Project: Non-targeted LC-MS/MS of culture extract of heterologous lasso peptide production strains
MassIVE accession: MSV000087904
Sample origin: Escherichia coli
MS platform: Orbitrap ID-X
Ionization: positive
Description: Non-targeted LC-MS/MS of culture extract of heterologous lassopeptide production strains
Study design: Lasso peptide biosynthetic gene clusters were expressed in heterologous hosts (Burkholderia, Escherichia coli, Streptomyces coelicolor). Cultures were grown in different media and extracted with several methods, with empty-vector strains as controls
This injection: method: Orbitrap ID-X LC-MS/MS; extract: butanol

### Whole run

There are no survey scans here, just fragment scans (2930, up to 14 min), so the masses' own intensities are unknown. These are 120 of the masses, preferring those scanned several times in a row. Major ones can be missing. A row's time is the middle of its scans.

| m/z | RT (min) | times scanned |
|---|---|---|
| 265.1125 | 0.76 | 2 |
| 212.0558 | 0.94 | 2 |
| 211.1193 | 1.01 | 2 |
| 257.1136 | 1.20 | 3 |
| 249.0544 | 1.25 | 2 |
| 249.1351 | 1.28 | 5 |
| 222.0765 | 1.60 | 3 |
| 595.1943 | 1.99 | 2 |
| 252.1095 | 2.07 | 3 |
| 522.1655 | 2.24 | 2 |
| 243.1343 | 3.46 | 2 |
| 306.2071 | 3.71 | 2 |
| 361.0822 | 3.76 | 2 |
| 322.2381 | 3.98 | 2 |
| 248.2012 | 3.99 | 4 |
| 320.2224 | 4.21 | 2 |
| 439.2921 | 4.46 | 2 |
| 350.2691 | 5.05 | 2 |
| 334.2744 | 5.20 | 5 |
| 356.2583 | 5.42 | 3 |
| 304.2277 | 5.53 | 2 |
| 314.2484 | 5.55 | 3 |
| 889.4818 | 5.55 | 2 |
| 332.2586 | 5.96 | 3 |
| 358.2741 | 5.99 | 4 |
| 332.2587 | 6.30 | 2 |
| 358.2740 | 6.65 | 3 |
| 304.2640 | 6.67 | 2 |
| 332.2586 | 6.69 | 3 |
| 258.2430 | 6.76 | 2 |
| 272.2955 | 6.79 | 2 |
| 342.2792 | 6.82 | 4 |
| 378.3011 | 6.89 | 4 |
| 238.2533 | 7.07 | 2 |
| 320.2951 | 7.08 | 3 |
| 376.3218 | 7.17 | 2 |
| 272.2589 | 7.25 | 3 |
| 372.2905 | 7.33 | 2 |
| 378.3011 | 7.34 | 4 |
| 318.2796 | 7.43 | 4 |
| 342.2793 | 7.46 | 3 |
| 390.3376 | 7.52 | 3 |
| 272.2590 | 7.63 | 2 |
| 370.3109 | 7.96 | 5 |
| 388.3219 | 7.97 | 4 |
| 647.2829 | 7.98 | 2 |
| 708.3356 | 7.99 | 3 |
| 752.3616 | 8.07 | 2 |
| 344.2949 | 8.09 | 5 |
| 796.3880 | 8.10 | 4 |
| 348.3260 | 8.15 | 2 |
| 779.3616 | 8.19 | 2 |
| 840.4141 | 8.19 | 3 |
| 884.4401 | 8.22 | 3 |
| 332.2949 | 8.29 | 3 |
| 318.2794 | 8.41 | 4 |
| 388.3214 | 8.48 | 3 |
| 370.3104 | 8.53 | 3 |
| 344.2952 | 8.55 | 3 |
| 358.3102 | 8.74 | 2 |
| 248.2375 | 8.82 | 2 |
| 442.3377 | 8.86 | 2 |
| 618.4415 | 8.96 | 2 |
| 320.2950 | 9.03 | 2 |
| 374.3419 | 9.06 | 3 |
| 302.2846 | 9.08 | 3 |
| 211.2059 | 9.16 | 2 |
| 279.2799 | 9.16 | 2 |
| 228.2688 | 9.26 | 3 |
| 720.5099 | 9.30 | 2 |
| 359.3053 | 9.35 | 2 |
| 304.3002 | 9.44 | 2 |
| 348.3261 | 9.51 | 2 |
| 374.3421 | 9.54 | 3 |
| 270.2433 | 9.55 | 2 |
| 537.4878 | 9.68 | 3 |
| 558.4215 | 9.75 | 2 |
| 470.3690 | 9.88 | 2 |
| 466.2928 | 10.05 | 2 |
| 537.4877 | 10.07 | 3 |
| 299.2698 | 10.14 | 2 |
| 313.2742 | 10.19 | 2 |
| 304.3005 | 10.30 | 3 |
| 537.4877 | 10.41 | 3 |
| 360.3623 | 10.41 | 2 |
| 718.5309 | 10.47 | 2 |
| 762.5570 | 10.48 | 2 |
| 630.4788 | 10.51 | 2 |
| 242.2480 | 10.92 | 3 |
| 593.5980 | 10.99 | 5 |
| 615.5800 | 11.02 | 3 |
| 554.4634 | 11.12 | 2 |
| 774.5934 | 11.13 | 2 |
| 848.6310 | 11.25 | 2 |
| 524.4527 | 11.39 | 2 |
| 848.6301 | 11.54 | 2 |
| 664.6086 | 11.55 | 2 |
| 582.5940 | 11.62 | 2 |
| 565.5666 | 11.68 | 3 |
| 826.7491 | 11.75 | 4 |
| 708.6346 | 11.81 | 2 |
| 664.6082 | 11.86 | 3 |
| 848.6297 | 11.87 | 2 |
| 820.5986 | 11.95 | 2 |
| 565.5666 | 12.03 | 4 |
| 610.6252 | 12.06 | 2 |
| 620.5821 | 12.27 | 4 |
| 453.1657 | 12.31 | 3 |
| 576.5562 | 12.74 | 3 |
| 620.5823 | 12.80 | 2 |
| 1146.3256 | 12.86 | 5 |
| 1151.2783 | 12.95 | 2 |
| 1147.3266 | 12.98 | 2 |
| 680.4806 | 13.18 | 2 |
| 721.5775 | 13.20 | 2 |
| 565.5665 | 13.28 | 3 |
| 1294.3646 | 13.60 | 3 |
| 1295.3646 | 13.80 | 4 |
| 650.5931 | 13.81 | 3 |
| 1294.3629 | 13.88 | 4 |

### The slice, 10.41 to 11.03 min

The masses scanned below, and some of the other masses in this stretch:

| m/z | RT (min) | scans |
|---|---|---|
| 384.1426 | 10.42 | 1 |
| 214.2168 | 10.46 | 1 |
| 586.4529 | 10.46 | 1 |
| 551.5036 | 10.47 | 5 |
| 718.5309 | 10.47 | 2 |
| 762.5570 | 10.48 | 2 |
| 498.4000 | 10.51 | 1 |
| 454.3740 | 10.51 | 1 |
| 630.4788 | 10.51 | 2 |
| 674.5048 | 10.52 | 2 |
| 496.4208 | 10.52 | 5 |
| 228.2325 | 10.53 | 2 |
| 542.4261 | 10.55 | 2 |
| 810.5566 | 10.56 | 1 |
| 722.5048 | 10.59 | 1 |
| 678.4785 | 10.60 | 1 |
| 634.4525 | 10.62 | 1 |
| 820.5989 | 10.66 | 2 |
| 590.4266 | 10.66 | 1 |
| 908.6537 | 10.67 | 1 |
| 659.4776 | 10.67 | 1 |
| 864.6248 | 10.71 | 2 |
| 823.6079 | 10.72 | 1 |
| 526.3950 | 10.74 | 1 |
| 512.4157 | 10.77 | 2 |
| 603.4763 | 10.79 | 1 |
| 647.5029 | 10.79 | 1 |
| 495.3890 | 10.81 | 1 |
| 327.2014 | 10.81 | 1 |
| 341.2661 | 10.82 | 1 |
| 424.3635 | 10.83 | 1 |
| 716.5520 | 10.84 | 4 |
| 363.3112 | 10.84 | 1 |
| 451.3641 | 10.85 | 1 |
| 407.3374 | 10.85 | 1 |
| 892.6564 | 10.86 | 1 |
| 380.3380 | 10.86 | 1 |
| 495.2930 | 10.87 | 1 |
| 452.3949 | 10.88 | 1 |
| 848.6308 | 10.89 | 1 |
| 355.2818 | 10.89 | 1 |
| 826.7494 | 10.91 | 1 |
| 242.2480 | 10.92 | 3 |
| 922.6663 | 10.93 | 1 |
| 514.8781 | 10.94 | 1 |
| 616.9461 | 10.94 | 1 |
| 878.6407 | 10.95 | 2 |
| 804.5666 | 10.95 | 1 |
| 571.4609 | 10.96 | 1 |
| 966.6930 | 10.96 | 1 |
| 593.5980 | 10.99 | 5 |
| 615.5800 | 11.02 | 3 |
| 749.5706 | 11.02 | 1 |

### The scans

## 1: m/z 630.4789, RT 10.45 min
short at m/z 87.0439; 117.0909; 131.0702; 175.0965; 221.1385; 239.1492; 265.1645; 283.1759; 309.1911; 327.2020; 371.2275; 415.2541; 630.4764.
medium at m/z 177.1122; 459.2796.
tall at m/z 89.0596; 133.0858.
Ion C31H68NO11+, likely [M+NH4]+ of C31H64O11; structure open. Confidence 0.99. Class: Organooxygen compounds.
Structure candidates for C31H64O11 [M+NH4]+, most likely first:
  CCCCCCCCCCCOCCOCCOCCOCCOCCOCCOCCOCCOCCOCCO: 0.13
  CCCCCCCCCC(C)OCCOCCOCCOCCOCCOCCOCCOCCOCCOCCO (in silico): 0.03
  something else: 0.84
Assigned peaks:
  87.0439 C4H7O2+
  89.0596 C4H9O2+
  133.0858 C6H13O3+
  177.1122 C8H17O4+
  459.2796 C20H43O11+
  630.4764 precursor

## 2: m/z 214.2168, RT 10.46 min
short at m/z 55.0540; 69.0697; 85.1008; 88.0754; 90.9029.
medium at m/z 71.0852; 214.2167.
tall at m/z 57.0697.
The ion is C13H28NO+. Confidence 1.00.
Assigned peaks:
  57.0697 C4H9+
  71.0852 C5H11+
  85.1008 C6H13+
  214.2167 precursor

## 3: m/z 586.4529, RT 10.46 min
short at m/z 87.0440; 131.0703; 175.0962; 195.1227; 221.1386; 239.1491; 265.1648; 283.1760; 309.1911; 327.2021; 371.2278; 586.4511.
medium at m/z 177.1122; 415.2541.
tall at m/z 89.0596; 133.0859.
Ion C29H64NO10+, likely [M+NH4]+ of C29H60O10; structure open. Confidence 0.97. Class: Organooxygen compounds.
Structure candidates for C29H60O10 [M+NH4]+, most likely first:
  CCCCCCCCCCCOCCOCCOCCOCCOCCOCCOCCOCCOCCO: 0.17
  CCCCCCCCCC(C)OCCOCCOCCOCCOCCOCCOCCOCCOCCO (in silico): 0.05
  something else: 0.78
Assigned peaks:
  87.0440 C4H7O2+
  89.0596 C4H9O2+
  133.0859 C6H13O3+
  177.1122 C8H17O4+
  415.2541 C18H39O10+
  586.4511 precursor

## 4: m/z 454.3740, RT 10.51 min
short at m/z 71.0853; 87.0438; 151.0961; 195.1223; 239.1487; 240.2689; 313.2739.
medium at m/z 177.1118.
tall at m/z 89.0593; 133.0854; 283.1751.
Ion C23H52NO7+, likely [M+NH4]+ of C23H48O7; structure open. Confidence 0.98. Class: Organooxygen compounds.
Structure candidates for C23H48O7 [M+NH4]+, most likely first:
  CCCCCCCCCCCOCCOCCOCCOCCOCCOCCO: 0.13
  CCCCCCCCCC(C)OCCOCCOCCOCCOCCOCCO (in silico): 0.11
  CCCCCCC(CCCC)OCCOCCOCCOCCOCCOCCO: 0.03
  CCCCCCCCC(CC)OCCOCCOCCOCCOCCOCCO (in silico): 0.03
  something else: 0.70
Assigned peaks:
  89.0593 C4H9O2+
  133.0854 C6H13O3+
  177.1118 C8H17O4+
  195.1223 C8H19O5+
  239.1487 C10H23O6+
  283.1751 C12H27O7+

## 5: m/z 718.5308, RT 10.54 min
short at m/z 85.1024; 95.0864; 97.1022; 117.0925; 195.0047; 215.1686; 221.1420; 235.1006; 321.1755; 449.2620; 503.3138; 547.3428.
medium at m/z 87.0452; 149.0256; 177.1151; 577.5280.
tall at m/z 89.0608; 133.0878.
Tentative composition C35H76NO13+.

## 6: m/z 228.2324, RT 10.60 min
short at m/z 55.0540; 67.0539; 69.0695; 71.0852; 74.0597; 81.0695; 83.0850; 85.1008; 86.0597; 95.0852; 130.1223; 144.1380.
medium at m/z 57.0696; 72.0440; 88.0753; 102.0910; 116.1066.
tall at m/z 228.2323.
Tetradecanamide, CCCCCCCCCCCCCC(N)=O or a close isomer (C14H29NO, [M+H]+). Confidence 0.91. Class: Fatty Acyls.
Assigned peaks:
  55.0540 C4H7+
  57.0696 C4H9+
  67.0539 C5H7+
  69.0695 C5H9+
  71.0852 C5H11+
  72.0440 C3H6NO+
  74.0597 C3H8NO+
  81.0695 C6H9+
  85.1008 C6H13+
  86.0597 C4H8NO+
  88.0753 C4H10NO+
  95.0852 C7H11+
  102.0910 C5H12NO+
  116.1066 C6H14NO+
  130.1223 C7H16NO+ loss of C7H14
  144.1380 C8H18NO+ loss of C6H12
  228.2323 precursor

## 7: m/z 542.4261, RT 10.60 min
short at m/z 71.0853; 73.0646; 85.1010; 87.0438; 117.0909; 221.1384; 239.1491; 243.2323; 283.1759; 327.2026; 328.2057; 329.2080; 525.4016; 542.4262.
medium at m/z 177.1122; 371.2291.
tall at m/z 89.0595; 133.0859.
Level 3: related to the [M+NH4]+ ion of Polidocanol, CCCCCCCCCCCCOCCOCCOCCOCCOCCOCCOCCOCCOCCO, with -C3H6O (-58.0419 Da). 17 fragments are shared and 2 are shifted. Likely C27H56O9, observed as [M+NH4]+. The link is tentative.
Assigned peaks:
  71.0853 C5H11+
  73.0646 C4H9O+
  85.1010 C6H13+
  87.0438 C4H7O2+
  89.0595 C4H9O2+
  117.0909 C6H13O2+
  133.0859 C6H13O3+
  177.1122 C8H17O4+
  221.1384 C10H21O5+
  239.1491 C10H23O6+
  243.2323 C15H31O2+
  542.4262 precursor

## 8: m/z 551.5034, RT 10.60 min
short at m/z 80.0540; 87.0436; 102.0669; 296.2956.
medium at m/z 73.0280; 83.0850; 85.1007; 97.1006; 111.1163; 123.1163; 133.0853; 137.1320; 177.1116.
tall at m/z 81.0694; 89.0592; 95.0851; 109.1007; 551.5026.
Tentative composition C35H67O4+.
Assigned peaks:
  73.0280 C3H5O2+
  81.0694 C6H9+
  83.0850 C6H11+
  85.1007 C6H13+
  87.0436 C4H7O2+
  95.0851 C7H11+
  97.1006 C7H13+
  109.1007 C8H13+
  111.1163 C8H15+
  123.1163 C9H15+
  137.1320 C10H17+
  551.5026 precursor

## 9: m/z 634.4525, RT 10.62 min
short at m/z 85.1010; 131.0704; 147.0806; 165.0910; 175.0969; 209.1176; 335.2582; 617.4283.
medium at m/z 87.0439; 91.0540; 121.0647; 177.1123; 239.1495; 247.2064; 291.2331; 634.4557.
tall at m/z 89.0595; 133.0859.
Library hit: Nonoxynol-9; C33H60O10; [M+NH4]+; C(CCCCCCC)Cc1ccc(OCCOCCOCCOCCOCCOCCOCCOCCOCCO)cc1. Class: Benzenoids / Phenol ethers.
Assigned peaks:
  85.1010 C6H13+ (piece *CCCCCC)
  87.0439 C4H7O2+
  89.0595 C4H9O2+ (piece *CCOCCO)
  91.0540 C7H7+ benzyl/tropylium
  121.0647 C8H9O+
  131.0704 C6H11O3+
  133.0859 C6H13O3+ (piece *CCOCCOCCO)
  147.0806 C10H11O+
  165.0910 C10H13O2+
  175.0969 C8H15O4+
  177.1123 C8H17O4+ (piece *CCOCCOCCOCCO)
  209.1176 C12H17O3+
  335.2582 C21H35O3+ (piece *CCOCCOCCOc1ccc(CCCCCCCCC)cc1)
  634.4557 precursor

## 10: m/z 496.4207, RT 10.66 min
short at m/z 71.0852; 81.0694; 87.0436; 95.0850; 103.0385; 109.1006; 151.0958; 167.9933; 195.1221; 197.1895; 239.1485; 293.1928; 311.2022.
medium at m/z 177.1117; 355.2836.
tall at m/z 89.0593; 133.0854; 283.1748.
Ion C26H58NO7+, likely [M+NH4]+ of C26H54O7; structure open. Confidence 0.91. Class: Organooxygen compounds.
Assigned peaks:
  195.1221 C8H19O5+
  239.1485 C10H23O6+
  283.1748 C12H27O7+

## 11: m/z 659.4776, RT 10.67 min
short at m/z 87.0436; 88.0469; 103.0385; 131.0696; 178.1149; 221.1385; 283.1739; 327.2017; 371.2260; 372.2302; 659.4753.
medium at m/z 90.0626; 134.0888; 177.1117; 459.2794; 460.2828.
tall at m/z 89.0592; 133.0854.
Ion C32H68NO12+, likely [M+NH4]+ of C32H64O12; structure open. Confidence 0.90. Class: Carboxylic acids and derivatives. The selected precursor is its M+1 isotope peak.

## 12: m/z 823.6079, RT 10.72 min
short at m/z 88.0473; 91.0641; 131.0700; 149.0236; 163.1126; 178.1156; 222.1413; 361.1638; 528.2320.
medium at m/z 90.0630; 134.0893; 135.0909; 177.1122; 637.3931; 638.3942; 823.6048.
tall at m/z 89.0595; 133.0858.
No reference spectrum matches. No confident formula. Small ions: 133.0858 C6H13O3+, 131.0700 C6H11O3+, 89.0595 C4H9O2+. Possible markers: 133.0858 (polyethylene glycol unit), 89.0595 (polyethylene glycol unit).

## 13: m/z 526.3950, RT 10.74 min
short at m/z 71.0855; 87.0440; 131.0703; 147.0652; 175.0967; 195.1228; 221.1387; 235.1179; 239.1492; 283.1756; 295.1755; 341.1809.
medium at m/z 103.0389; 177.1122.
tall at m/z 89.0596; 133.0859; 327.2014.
Ion C26H56NO9+, likely [M+NH4]+ of C26H52O9; structure open. Confidence 0.98.
Assigned peaks:
  87.0440 C4H7O2+
  89.0596 C4H9O2+
  103.0389 C4H7O3+
  133.0859 C6H13O3+
  177.1122 C8H17O4+
  239.1492 C10H23O6+
  283.1756 C12H27O7+
  327.2014 C14H31O8+
  341.1809 C14H29O9+

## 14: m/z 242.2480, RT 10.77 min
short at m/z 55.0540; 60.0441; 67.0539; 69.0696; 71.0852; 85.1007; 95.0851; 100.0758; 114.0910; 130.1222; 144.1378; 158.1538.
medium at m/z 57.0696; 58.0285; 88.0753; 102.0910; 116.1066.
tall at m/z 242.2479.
[M+H]+ of C15H31NO; a weak lead is Pentadecanamide, CCCCCCCCCCCCCCC(N)=O or something close to it. Confidence 0.52. Class: Fatty Acyls.
Structure candidates for C15H31NO [M+H]+, most likely first:
  Pentadecanamide, CCCCCCCCCCCCCCC(N)=O: 0.29
  something else: 0.71
Assigned peaks:
  55.0540 C4H7+
  57.0696 C4H9+
  58.0285 C2H4NO+
  60.0441 C2H6NO+
  69.0696 C5H9+
  71.0852 C5H11+
  85.1007 C6H13+
  88.0753 C4H10NO+
  95.0851 C7H11+
  102.0910 C5H12NO+
  116.1066 C6H14NO+
  130.1222 C7H16NO+
  144.1378 C8H18NO+ loss of C7H14
  242.2479 precursor

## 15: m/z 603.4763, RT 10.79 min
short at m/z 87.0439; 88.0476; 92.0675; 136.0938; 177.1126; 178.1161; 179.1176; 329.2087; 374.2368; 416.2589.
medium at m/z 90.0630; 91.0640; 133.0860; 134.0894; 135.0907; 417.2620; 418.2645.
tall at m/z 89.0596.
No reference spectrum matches. No confident formula. Small ions: 133.0860 C6H13O3+, 89.0596 C4H9O2+, 87.0439 C4H7O2+. Possible markers: 133.0860 (polyethylene glycol unit), 89.0596 (polyethylene glycol unit).

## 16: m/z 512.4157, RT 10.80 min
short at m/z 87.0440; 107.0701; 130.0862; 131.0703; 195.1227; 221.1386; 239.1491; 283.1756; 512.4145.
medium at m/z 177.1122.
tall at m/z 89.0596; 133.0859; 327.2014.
Ion C26H58NO8+, likely [M+NH4]+ of C26H54O8; structure open. Confidence 0.96. Class: Organooxygen compounds.
Assigned peaks:
  89.0596 C4H9O2+
  133.0859 C6H13O3+
  177.1122 C8H17O4+
  239.1491 C10H23O6+
  283.1756 C12H27O7+
  327.2014 C14H31O8+
  512.4145 precursor

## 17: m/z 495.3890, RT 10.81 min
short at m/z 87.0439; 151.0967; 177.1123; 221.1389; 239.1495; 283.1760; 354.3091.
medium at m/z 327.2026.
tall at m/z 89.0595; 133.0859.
Ion C26H55O8+, likely [M+H]+ of C26H54O8; structure open. Confidence 0.98. Class: Organooxygen compounds.
Structure candidates for C26H54O8 [M+H]+, most likely first:
  Dodecylheptaglycol, CCCCCCCCCCCCOCCOCCOCCOCCOCCOCCOCCO: 0.45
  CCCCCCCC(CCCC)OCCOCCOCCOCCOCCOCCOCCO: 0.04
  CCCCCCCCCCC(C)OCCOCCOCCOCCOCCOCCOCCO (in silico): 0.03
  something else: 0.48
Assigned peaks:
  89.0595 C4H9O2+
  133.0859 C6H13O3+
  177.1123 C8H17O4+

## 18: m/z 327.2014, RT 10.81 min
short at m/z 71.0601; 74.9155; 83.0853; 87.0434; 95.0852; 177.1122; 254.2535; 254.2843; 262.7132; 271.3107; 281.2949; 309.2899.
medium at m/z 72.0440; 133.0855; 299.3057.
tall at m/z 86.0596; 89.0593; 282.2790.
[M+H]+ of C14H30O8: heptaethylene glycol, OCCOCCOCCOCCOCCOCCOCCO. Much of the strong signal is not assigned to this ion.

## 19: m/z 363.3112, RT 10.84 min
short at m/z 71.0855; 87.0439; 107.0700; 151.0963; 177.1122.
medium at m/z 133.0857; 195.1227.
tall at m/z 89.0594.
[M+H]+ of C20H42O5; a weak lead is 3,6,9,12-Tetraoxatetracosan-1-ol, CCCCCCCCCCCCOCCOCCOCCOCCO or something close to it. Confidence 0.50.
Assigned peaks:
  151.0963 C6H15O4+
  195.1227 C8H19O5+

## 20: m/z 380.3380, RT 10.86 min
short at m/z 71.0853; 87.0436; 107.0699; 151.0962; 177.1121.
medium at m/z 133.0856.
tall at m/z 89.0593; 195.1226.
Comes out with scan 19, and the two masses fit one molecule, C20H42O5, as [M+H]+ there and [M+NH4]+ here. [M+NH4]+ of C20H42O5; a weak lead is 3,6,9,12-Tetraoxatetracosan-1-ol, CCCCCCCCCCCCOCCOCCOCCOCCO or something close to it. Confidence 0.69. Class: Organooxygen compounds.
Assigned peaks:
  107.0699 C4H11O3+
  151.0962 C6H15O4+
  195.1226 C8H19O5+

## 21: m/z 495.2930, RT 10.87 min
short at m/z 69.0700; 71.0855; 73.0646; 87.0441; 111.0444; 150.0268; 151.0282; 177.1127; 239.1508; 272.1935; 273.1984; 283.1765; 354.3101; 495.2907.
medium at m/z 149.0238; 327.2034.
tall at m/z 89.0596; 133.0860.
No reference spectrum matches. No confident formula. Small ions: 133.0860 C6H13O3+, 89.0596 C4H9O2+. Possible markers: 133.0860 (polyethylene glycol unit), 89.0596 (polyethylene glycol unit).

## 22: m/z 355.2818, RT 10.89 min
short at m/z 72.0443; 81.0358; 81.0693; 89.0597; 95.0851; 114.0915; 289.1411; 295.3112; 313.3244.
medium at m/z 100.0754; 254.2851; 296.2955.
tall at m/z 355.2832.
The ion is C19H40NaO4+. This ion alone may not settle the call.

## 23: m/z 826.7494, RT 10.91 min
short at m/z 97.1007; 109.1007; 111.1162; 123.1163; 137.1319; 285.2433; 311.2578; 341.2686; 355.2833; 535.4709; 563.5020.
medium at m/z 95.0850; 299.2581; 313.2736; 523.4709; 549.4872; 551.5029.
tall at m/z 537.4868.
Tentative composition C50H100NO7+.
Assigned peaks:
  95.0850 C7H11+
  97.1007 C7H13+
  109.1007 C8H13+
  123.1163 C9H15+
  299.2581 C18H35O3+
  313.2736 C19H37O3+
  341.2686 C20H37O4+
  355.2833 C21H39O4+
  523.4709 C33H63O4+
  537.4868 C34H65O4+
  551.5029 C35H67O4+

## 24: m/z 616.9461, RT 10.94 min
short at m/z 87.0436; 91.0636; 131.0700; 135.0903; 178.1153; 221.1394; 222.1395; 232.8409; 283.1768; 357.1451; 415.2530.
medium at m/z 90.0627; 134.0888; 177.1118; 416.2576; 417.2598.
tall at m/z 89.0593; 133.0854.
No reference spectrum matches. No confident formula. Small ions: 133.0854 C6H13O3+, 89.0593 C4H9O2+, 87.0436 C4H7O2+. Possible markers: 133.0854 (polyethylene glycol unit), 89.0593 (polyethylene glycol unit).

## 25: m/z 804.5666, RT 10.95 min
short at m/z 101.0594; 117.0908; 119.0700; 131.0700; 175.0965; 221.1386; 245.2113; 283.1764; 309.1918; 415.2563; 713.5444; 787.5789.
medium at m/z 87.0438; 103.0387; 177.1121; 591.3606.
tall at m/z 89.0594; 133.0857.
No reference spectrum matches. No confident formula. Small ions: 133.0857 C6H13O3+, 131.0700 C6H11O3+, 117.0908 C6H13O2+, 103.0387 C4H7O3+, 101.0594 C5H9O2+, 89.0594 C4H9O2+, 87.0438 C4H7O2+. Possible markers: 133.0857 (polyethylene glycol unit), 89.0594 (polyethylene glycol unit).

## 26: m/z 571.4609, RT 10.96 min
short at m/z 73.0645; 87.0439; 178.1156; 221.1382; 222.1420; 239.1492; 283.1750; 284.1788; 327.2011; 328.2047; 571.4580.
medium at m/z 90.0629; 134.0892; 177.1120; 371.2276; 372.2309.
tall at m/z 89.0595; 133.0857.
Ion C29H64NO9+, likely [M+NH4]+ of C29H60O9; structure open. Confidence 0.88. Class: Organooxygen compounds. The selected precursor is its M+1 isotope peak.

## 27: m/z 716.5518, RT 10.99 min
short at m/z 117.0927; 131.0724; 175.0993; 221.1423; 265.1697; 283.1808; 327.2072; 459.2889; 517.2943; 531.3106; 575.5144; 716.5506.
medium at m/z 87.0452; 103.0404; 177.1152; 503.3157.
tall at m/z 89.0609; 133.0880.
Tentative composition C36H78NO12+. This scan alone may not settle the call.

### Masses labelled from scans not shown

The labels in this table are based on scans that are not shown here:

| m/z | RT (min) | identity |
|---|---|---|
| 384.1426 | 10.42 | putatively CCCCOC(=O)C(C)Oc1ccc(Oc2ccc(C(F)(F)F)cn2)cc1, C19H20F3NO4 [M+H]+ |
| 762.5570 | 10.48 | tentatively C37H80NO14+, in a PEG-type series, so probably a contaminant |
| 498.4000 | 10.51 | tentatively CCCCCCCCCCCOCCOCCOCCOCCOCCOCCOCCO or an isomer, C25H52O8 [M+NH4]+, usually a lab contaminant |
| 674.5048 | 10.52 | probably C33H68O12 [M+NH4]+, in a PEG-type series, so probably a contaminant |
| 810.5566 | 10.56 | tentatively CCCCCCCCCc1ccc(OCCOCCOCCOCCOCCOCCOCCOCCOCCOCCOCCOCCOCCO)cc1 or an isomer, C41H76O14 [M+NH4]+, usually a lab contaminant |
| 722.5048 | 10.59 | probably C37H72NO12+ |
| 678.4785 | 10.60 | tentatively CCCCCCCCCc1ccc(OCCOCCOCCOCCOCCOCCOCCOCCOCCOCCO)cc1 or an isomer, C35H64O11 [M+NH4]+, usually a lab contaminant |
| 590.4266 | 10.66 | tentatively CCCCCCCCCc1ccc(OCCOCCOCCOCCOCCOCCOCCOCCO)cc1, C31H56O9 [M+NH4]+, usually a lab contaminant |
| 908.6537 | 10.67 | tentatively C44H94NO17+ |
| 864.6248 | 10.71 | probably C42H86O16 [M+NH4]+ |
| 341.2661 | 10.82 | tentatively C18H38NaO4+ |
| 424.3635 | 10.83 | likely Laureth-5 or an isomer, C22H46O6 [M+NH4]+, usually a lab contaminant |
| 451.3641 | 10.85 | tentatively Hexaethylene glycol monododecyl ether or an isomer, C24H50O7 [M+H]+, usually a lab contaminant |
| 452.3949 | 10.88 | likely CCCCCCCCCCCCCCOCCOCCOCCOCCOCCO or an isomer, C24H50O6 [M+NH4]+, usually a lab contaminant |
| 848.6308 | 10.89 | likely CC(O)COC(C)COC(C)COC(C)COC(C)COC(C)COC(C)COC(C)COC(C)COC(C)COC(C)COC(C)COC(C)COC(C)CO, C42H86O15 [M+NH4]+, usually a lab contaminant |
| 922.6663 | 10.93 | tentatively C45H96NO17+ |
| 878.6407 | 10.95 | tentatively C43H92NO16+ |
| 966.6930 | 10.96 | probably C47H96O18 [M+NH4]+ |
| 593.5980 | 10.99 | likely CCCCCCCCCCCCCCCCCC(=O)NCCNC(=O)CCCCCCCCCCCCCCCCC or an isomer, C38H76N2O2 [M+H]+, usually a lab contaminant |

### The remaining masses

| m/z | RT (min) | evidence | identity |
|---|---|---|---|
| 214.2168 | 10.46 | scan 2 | C13H28NO+ |
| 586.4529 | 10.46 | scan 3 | probably C29H60O10 [M+NH4]+, in a PEG-type series, so probably a contaminant |
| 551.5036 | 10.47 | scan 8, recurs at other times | tentatively C35H67O4+ (perhaps background, or a peak's tail) |
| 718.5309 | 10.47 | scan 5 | tentatively C35H76NO13+, in a PEG-type series, so probably a contaminant |
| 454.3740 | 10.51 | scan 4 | probably C23H48O7 [M+NH4]+, in a PEG-type series, so probably a contaminant |
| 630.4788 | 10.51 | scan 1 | probably C31H64O11 [M+NH4]+, in a PEG-type series, so probably a contaminant |
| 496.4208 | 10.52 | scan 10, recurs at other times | probably C26H54O7 [M+NH4]+ (perhaps background, or a peak's tail) |
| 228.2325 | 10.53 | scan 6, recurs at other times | Tetradecanamide or an isomer, C14H29NO [M+H]+, usually a lab contaminant (perhaps background, or a peak's tail) |
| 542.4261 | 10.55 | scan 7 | probably C27H56O9 [M+NH4]+, in a PEG-type series, so probably a contaminant |
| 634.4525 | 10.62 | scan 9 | putatively Nonoxynol-9, C33H60O10 [M+NH4]+, usually a lab contaminant |
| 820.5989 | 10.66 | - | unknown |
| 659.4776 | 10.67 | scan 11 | perhaps an isotope peak of C32H68NO12+ |
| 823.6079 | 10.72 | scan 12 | unknown |
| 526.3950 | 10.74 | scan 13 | probably C26H52O9 [M+NH4]+ |
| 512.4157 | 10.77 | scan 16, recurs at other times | probably C26H54O8 [M+NH4]+ (perhaps background, or a peak's tail) |
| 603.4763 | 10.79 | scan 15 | unknown |
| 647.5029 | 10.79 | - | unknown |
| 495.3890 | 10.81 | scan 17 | probably C26H54O8 [M+H]+ |
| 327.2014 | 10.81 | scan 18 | likely heptaethylene glycol, C14H30O8 [M+H]+ (the spectrum may be mixed), usually a lab contaminant |
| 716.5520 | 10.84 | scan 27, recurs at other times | tentatively C36H78NO12+ (perhaps background, or a peak's tail) |
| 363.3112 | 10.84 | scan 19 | tentatively 3,6,9,12-Tetraoxatetracosan-1-ol or an isomer, C20H42O5 [M+H]+, usually a lab contaminant |
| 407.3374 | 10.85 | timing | probably [M+H]+ of the molecule that gives 424.3635 (likely Laureth-5 or an isomer), usually a lab contaminant |
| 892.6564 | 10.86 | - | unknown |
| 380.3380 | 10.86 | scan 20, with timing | probably [M+NH4]+ of the molecule that gives 363.3112 (tentatively 3,6,9,12-Tetraoxatetracosan-1-ol or an isomer), usually a lab contaminant |
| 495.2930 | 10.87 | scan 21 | unknown |
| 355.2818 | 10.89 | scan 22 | probably C19H40NaO4+ |
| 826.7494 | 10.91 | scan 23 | tentatively C50H100NO7+ |
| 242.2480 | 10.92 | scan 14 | tentatively Pentadecanamide or an isomer, C15H31NO [M+H]+ |
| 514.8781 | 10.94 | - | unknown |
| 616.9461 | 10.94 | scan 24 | unknown |
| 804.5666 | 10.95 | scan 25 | unknown |
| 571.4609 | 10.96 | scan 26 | perhaps an isotope peak of C29H64NO9+ |
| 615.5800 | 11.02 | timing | probably [M+Na]+ of the molecule that gives 593.5980 (C38H76N2O2), usually a lab contaminant |
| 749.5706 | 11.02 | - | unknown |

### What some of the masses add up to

- At 10.83 min, 2 masses probably come from one molecule, likely Laureth-5 or an isomer (C22H46O6), usually a lab contaminant: 424.3635 [M+NH4]+ and 407.3374 [M+H]+.
- At 10.84 min, 2 masses probably come from one molecule, tentatively 3,6,9,12-Tetraoxatetracosan-1-ol or an isomer (C20H42O5), usually a lab contaminant: 363.3112 [M+H]+ and 380.3380 [M+NH4]+.
- At 10.99 min, 2 masses probably come from one molecule, likely CCCCCCCCCCCCCCCCCC(=O)NCCNC(=O)CCCCCCCCCCCCCCCCC or an isomer (C38H76N2O2), usually a lab contaminant: 593.5980 [M+H]+ and 615.5800 [M+Na]+.